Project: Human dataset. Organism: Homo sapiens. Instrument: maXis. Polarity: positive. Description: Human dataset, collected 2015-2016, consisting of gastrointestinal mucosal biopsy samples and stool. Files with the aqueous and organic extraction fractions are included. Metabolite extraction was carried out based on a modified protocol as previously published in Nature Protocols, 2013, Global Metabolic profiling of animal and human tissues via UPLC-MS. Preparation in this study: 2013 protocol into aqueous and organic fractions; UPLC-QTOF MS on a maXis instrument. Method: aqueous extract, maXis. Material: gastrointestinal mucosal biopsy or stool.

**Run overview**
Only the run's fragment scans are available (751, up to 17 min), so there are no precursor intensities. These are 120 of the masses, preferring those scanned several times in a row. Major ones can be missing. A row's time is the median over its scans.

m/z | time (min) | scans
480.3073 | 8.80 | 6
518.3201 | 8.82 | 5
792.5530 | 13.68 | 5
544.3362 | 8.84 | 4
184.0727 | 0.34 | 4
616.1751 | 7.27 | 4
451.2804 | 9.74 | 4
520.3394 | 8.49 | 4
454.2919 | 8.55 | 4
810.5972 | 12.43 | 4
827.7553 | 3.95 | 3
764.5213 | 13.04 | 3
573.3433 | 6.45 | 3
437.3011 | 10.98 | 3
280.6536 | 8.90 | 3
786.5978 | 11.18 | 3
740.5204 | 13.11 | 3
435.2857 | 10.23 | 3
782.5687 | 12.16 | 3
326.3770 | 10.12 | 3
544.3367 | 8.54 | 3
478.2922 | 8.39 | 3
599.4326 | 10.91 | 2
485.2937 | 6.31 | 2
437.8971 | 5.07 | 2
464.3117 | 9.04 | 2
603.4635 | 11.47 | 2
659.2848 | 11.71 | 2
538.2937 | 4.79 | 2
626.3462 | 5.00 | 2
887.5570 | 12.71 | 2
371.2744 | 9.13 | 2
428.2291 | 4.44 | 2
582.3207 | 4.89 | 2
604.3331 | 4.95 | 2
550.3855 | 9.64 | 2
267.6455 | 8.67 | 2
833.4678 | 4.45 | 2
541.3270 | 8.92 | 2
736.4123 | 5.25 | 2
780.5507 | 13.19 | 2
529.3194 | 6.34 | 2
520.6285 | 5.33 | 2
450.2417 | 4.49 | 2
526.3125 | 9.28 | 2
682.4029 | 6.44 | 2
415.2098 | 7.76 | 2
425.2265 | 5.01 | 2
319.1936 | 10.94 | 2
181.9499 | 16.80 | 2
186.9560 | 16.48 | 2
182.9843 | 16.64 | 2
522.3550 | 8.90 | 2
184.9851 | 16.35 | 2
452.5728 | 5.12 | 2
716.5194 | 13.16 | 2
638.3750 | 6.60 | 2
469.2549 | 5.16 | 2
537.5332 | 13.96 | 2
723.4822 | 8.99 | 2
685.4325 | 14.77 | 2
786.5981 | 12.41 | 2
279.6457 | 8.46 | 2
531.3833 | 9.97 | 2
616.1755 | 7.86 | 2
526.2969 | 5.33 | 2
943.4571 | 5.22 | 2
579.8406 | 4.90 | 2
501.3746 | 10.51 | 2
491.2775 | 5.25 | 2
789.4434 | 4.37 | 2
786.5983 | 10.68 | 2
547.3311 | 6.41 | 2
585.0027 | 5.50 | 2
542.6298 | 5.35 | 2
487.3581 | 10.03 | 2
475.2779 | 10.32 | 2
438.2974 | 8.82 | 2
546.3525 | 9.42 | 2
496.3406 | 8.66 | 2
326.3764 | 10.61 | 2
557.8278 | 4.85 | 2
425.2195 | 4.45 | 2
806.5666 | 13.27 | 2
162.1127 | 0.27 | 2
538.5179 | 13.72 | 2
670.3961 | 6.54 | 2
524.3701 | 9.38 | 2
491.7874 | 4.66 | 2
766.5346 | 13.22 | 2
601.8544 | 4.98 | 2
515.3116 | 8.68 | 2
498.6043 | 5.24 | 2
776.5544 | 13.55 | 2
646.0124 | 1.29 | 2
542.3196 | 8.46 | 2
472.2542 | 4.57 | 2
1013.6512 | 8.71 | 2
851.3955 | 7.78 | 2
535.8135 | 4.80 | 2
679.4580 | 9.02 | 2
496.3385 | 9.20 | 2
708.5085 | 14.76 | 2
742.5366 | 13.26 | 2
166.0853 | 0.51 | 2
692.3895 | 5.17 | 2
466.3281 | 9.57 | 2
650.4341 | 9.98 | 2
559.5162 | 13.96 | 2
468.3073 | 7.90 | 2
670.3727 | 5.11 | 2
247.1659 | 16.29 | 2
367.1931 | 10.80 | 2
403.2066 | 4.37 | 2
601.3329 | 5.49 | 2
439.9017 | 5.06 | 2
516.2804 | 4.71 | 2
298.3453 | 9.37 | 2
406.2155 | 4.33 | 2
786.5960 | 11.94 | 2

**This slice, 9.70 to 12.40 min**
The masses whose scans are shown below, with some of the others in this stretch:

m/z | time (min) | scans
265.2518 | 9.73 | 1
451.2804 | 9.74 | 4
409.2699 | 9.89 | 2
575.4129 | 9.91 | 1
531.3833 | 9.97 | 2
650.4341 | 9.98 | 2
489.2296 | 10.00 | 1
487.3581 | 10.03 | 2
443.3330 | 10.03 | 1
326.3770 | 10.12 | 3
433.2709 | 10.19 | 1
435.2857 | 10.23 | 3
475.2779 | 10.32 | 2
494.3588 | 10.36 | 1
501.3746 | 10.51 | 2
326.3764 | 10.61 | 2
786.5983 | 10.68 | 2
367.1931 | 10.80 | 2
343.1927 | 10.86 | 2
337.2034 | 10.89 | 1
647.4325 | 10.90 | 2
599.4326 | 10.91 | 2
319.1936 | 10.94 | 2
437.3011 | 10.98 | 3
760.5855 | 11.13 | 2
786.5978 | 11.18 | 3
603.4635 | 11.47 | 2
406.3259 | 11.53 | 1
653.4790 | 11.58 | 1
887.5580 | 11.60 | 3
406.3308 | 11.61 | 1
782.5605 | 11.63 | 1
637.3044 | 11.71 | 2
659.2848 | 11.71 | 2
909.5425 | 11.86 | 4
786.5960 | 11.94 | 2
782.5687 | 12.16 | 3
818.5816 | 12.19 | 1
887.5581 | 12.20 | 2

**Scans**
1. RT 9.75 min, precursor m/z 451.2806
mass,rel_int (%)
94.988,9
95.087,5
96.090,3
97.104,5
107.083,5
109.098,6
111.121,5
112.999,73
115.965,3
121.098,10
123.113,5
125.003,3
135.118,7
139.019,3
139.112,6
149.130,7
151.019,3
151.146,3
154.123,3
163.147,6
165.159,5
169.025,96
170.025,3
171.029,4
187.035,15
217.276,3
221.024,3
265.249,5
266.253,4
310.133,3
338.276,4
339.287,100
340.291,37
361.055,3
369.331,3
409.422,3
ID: Tentatively CCCCCCCCC=CCCCCCCCC(=O)OCC(O)COP(=O)(O)OC or a related isomer (C22H43O7P, [M+H]+). Confidence 0.51. Likely class: Glycerophospholipids.
Peaks: 339.287 = C21H39O3+ | 187.035 = C4H12O6P+ | 169.025 = C4H10O5P+ | 163.147 = C12H19+ | 139.112 = C9H15O+ | 112.999 = CH6O4P+

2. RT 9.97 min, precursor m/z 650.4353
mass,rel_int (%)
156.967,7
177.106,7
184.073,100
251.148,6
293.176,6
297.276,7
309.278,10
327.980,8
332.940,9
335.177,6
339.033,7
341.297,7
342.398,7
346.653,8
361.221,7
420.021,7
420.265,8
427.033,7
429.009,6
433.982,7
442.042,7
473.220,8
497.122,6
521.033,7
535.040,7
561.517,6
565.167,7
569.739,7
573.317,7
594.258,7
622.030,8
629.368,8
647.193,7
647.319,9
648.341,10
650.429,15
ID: Probably PC 25:1;O, C33H64NO9P, as [M+H]+. Confidence 0.75.
Peaks: 309.278 = C20H37O2+ | 297.276 = C19H37O2+ | 293.176 = C17H25O4+ | 251.148 = C11H23O6+ | 184.073 = C5H15NO4P+

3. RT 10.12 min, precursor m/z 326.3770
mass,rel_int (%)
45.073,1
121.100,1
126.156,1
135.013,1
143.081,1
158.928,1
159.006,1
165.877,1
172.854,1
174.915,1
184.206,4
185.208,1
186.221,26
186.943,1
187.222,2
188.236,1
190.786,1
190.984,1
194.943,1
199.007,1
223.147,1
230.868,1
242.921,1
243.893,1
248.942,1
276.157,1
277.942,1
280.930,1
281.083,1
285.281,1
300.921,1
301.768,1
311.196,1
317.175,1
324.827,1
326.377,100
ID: Tentatively Didecyl-dimethylammonium, CCCCCCCCCC[N+](C)(C)CCCCCCCCCC or a related isomer (C22H48N, [M]+). Confidence 0.58. Likely class: Organonitrogen compounds.
Peaks: 326.377 = precursor | 186.221 = C12H28N+ | 184.206 = C12H26N+

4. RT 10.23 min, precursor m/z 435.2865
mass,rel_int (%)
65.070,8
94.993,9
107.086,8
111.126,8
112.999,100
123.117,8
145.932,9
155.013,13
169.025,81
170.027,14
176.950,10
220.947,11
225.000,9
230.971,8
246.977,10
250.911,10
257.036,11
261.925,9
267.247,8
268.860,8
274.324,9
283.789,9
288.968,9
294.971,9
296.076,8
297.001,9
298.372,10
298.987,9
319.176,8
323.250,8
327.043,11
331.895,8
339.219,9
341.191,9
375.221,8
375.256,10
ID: Best ion formula, uncertain: C22H44O6P+. Confidence 0.58.
Peaks: 169.025 = C4H10O5P+ | 123.117 = C9H15+ | 112.999 = CH6O4P+ | 107.086 = C8H11+
Candidates, with the chance of each: CCCCCCCCCCCCCCCCCC(=O)OCC(O)COP(=O)(O)OC as [M+H-H2O]+ (15%) | (4-octadecanoyloxy-3-oxobutyl)phosphonic acid, CCCCCCCCCCCCCCCCCC(=O)OCC(=O)CCP(=O)(O)O as [M+H]+ (4%) | none of these (81%)

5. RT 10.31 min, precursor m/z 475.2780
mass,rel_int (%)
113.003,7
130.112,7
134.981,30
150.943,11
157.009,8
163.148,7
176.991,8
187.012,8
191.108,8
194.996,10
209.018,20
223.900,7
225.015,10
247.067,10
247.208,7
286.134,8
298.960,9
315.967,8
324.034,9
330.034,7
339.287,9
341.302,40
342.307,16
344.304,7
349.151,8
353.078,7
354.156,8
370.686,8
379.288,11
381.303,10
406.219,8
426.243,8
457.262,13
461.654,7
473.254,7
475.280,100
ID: Best ion formula, uncertain: C22H45NaO7P+.

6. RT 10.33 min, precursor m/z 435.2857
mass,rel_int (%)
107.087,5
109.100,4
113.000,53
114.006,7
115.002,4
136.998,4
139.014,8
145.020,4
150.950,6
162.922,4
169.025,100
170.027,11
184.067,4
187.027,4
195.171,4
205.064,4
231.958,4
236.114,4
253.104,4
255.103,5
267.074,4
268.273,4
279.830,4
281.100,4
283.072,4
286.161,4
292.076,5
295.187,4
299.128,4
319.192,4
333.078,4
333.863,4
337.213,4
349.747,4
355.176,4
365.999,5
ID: C22H44O6P+; most likely C22H43O6P as [M+H]+. No structure assigned. A better scan would help confirm this. Confidence 0.91.
Peaks: 169.025 = C4H10O5P+ | 139.014 = C3H8O4P+ | 113.000 = CH6O4P+
Candidates for C22H43O6P [M+H]+, with the chance of each: CCCCCCCCC=CCCCCCCC=COCC(O)COP(=O)(O)OC (in silico) (13%) | none of these (87%)

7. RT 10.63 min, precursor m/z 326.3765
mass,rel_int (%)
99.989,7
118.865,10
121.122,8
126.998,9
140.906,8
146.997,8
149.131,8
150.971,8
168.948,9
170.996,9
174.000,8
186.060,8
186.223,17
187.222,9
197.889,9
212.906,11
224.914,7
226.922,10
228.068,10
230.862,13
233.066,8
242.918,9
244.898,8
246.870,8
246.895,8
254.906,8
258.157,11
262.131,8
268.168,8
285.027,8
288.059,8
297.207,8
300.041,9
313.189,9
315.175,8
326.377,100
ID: Best ion formula, uncertain: C22H48N+.

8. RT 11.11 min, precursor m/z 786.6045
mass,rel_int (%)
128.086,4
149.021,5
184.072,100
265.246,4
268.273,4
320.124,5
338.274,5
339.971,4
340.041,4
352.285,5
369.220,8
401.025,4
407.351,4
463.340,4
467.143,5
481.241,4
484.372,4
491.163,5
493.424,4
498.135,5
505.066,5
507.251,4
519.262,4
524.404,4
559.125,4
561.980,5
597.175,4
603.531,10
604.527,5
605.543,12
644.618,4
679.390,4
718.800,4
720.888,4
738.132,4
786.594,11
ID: Best ion formula, uncertain: C44H85NO8P+. A better scan would help confirm this. Confidence 0.79.
Peaks: 786.594 = precursor | 644.618 = C39H82NO5+ | 604.527 = C38H70NO4+ | 603.531 = C39H71O4+ | 524.404 = C27H59NO6P+ | 484.372 = C24H55NO6P+ | 463.340 = C28H47O5+ | 352.285 = C21H38NO3+ | 320.124 = C13H23NO6P+ | 184.072 = C5H15NO4P+

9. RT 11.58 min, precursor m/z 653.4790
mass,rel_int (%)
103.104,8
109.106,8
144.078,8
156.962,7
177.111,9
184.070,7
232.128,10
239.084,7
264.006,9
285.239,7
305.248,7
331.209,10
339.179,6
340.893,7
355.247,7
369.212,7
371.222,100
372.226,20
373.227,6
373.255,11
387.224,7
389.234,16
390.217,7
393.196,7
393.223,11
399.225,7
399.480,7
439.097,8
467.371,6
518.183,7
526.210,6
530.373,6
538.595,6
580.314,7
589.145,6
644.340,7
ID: Tentative formulas, best first: C41H65O6+ 0.15. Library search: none.

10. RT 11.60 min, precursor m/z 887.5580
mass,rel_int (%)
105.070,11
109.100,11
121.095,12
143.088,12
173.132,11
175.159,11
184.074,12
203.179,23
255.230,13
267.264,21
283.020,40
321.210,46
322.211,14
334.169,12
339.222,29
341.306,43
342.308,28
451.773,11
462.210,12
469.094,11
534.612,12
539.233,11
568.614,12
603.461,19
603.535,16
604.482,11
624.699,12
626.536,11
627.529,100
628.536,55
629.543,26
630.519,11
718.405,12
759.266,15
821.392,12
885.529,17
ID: A weak lead: PI 38:4, C47H83O13P, [M+H]+. Confidence 0.58.
Peaks: 603.535 = C39H71O4+ | 603.461 = C37H63O6+ | 341.306 = C21H41O3+ | 283.020 = C8H12O9P+ | 255.230 = C16H31O2+ | 203.179 = C15H23+ | 173.132 = C13H17+ | 109.100 = C8H13+ | 105.070 = C8H9+

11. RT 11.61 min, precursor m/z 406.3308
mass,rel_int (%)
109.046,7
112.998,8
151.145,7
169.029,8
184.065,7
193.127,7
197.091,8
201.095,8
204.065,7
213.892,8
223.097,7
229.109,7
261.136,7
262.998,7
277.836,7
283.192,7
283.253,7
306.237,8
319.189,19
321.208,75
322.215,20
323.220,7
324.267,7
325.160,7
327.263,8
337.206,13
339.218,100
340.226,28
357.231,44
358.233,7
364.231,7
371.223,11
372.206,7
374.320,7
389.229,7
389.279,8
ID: Best ion formula, uncertain: C25H44NO3+. Some main peaks are unassigned, so the spectrum may be mixed.

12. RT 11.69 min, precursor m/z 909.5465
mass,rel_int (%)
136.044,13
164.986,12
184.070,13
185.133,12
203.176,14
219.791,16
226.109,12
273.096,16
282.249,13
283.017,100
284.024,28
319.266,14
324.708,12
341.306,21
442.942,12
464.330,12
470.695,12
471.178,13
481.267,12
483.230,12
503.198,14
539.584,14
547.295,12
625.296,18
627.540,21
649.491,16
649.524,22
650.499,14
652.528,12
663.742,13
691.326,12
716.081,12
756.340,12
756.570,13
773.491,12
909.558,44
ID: C47H83NaO13P+; most likely C47H83O13P as [M+Na]+. No structure assigned. Confidence 0.75. Likely class: Glycerophospholipids.
Peaks: 627.540 = C36H77NaO4P+ | 547.295 = C25H49NaO9P+ | 503.198 = C21H37NaO10P+ | 341.306 = C21H41O3+ | 283.017 = C6H13NaO9P+ | 185.133 = C14H17+

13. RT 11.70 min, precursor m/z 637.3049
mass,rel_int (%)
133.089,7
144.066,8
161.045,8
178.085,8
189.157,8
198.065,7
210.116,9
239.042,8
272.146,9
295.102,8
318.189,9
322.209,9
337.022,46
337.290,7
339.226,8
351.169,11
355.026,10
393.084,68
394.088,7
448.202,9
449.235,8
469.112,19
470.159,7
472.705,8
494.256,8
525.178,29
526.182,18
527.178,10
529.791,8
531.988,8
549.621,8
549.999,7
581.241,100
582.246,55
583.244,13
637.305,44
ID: Best ion formula, uncertain: C33H51O8P2+. Confidence 0.58.
Peaks: 637.305 = precursor | 581.241 = C29H43O8P2+ loss of C4H8 | 525.178 = C25H35O8P2+ | 469.112 = C21H27O8P2+ | 393.084 = C15H23O8P2+ | 339.226 = C16H36O5P+ | 337.290 = C25H37+ | 239.042 = C4H17O7P2+ | 161.045 = C6H9O5+
Candidates for C33H50O8P2 [M+H]+, with the chance of each: CC(C)(C)c1ccc(OP2(=O)OCC3(CO2)COP(=O)(Oc2ccc(C(C)(C)C)cc2C(C)(C)C)OC3)c(C(C)(C)C)c1 (46%) | none of these (54%)

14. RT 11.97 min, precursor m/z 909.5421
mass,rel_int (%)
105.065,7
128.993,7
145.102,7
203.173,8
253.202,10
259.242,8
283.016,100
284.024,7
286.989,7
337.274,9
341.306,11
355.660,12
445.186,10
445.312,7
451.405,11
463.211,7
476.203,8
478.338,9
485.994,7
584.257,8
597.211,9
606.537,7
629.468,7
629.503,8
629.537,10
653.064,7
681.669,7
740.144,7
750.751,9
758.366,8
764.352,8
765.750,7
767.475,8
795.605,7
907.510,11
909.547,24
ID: C47H83NaO13P+; most likely C47H83O13P as [M+Na]+. No structure assigned. Confidence 0.75. Likely class: Glycerophospholipids.
Peaks: 909.547 = precursor | 341.306 = C21H41O3+ | 337.274 = C21H37O3+ | 259.242 = C19H31+ | 145.102 = C11H13+

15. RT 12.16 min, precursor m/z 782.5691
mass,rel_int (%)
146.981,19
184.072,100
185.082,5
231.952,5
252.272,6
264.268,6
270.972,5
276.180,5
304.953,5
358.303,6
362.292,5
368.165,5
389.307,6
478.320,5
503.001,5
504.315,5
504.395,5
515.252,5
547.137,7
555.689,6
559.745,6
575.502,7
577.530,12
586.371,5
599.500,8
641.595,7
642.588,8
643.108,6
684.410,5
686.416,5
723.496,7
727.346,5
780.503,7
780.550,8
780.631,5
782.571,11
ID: Probably PC 36:4, C44H80NO8P, as [M+H]+. Confidence 0.89.
Peaks: 782.571 = precursor | 723.496 = C41H72O8P+ loss of C3H9N | 599.500 = C39H67O4+ | 575.502 = C37H67O4+ | 276.180 = C13H26NO5+ | 264.268 = C18H34N+ | 185.082 = C9H13O4+ | 184.072 = C5H15NO4P+

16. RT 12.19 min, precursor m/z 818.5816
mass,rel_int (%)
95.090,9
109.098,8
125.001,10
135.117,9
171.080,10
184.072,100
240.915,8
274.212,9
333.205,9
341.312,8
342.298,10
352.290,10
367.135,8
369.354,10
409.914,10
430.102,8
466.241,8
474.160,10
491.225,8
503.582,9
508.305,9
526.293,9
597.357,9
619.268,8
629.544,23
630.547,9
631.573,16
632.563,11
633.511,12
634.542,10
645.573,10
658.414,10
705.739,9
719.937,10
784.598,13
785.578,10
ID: A weak lead: PC 36:2;O2, C44H84NO10P, [M+H]+. A better scan would help confirm this. Confidence 0.55.
Peaks: 633.511 = C39H69O6+ | 632.563 = C40H74NO4+ | 508.305 = C24H47NO8P+ | 369.354 = C27H45+ | 342.298 = C20H40NO3+ | 333.205 = C20H29O4+ | 184.072 = C5H15NO4P+ | 171.080 = C12H11O+ | 135.117 = C10H15+ | 125.001 = C2H6O4P+

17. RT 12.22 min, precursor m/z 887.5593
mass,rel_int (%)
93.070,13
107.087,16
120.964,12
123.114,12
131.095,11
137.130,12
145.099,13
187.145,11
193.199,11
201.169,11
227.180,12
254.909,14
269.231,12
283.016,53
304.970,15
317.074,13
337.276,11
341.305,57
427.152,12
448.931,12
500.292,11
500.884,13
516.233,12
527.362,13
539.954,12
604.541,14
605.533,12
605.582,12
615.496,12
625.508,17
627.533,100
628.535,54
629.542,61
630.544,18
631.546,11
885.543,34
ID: C47H84O13P+; most likely C47H83O13P as [M+H]+. No structure assigned. Confidence 0.75. Likely class: Glycerophospholipids.
Peaks: 627.533 = C41H71O4+ | 615.496 = C39H67O5+ | 605.582 = C40H77O3+ | 605.533 = C35H73O7+ | 341.305 = C21H41O3+ | 304.970 = C9H6O10P+ | 283.016 = C15H8O4P+ | 227.180 = C17H23+ | 145.099 = C11H13+ | 93.070 = C7H9+

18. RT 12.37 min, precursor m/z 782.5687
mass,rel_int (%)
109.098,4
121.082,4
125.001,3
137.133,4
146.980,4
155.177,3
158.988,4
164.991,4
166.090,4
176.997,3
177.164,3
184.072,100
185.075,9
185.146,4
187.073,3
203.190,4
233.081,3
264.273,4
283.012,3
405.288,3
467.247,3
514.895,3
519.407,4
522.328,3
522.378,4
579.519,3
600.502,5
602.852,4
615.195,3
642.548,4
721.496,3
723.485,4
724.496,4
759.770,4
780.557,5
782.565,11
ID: Best ion formula, uncertain: C44H81NO8P+. Confidence 0.69. Likely class: Glycerophospholipids.
Peaks: 782.565 = precursor | 184.072 = C5H15NO4P+

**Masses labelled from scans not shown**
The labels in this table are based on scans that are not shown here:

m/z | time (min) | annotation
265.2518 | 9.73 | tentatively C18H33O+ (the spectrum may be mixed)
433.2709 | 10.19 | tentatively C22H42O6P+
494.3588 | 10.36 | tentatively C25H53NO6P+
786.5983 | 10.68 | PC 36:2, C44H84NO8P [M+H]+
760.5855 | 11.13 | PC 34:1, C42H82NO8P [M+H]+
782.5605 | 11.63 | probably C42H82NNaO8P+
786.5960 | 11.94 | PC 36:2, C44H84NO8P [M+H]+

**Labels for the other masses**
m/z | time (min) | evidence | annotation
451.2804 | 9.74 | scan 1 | tentatively CCCCCCCCC=CCCCCCCCC(=O)OCC(O)COP(=O)(O)OC or an isomer, C22H43O7P [M+H]+
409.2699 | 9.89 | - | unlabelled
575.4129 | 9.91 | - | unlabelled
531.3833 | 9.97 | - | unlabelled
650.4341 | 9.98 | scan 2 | likely PC 25:1;O, C33H64NO9P [M+H]+
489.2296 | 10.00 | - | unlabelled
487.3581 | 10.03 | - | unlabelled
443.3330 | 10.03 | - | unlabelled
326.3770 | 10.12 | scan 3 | tentatively Didecyl-dimethylammonium or an isomer, C22H48N [M]+, usually a lab contaminant
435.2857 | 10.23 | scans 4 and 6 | probably C22H43O6P [M+H]+
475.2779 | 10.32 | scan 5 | tentatively C22H45NaO7P+
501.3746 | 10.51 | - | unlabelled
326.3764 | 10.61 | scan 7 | tentatively C22H48N+
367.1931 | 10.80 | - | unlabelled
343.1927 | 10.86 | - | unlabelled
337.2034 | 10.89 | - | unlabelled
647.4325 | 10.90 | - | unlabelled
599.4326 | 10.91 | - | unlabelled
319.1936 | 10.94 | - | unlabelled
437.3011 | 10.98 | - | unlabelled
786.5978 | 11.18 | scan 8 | tentatively C44H85NO8P+
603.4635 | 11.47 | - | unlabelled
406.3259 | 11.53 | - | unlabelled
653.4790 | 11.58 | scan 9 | unlabelled
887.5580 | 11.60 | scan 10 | tentatively PI 38:4, C47H83O13P [M+H]+
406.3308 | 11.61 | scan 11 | tentatively C25H44NO3+ (the spectrum may be mixed)
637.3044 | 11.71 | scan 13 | tentatively C33H51O8P2+
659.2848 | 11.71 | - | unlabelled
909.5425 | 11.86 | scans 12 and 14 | probably C47H83O13P [M+Na]+
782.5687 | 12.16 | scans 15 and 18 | likely PC 36:4, C44H80NO8P [M+H]+
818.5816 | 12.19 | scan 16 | tentatively PC 36:2;O2, C44H84NO10P [M+H]+
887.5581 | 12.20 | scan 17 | probably C47H83O13P [M+H]+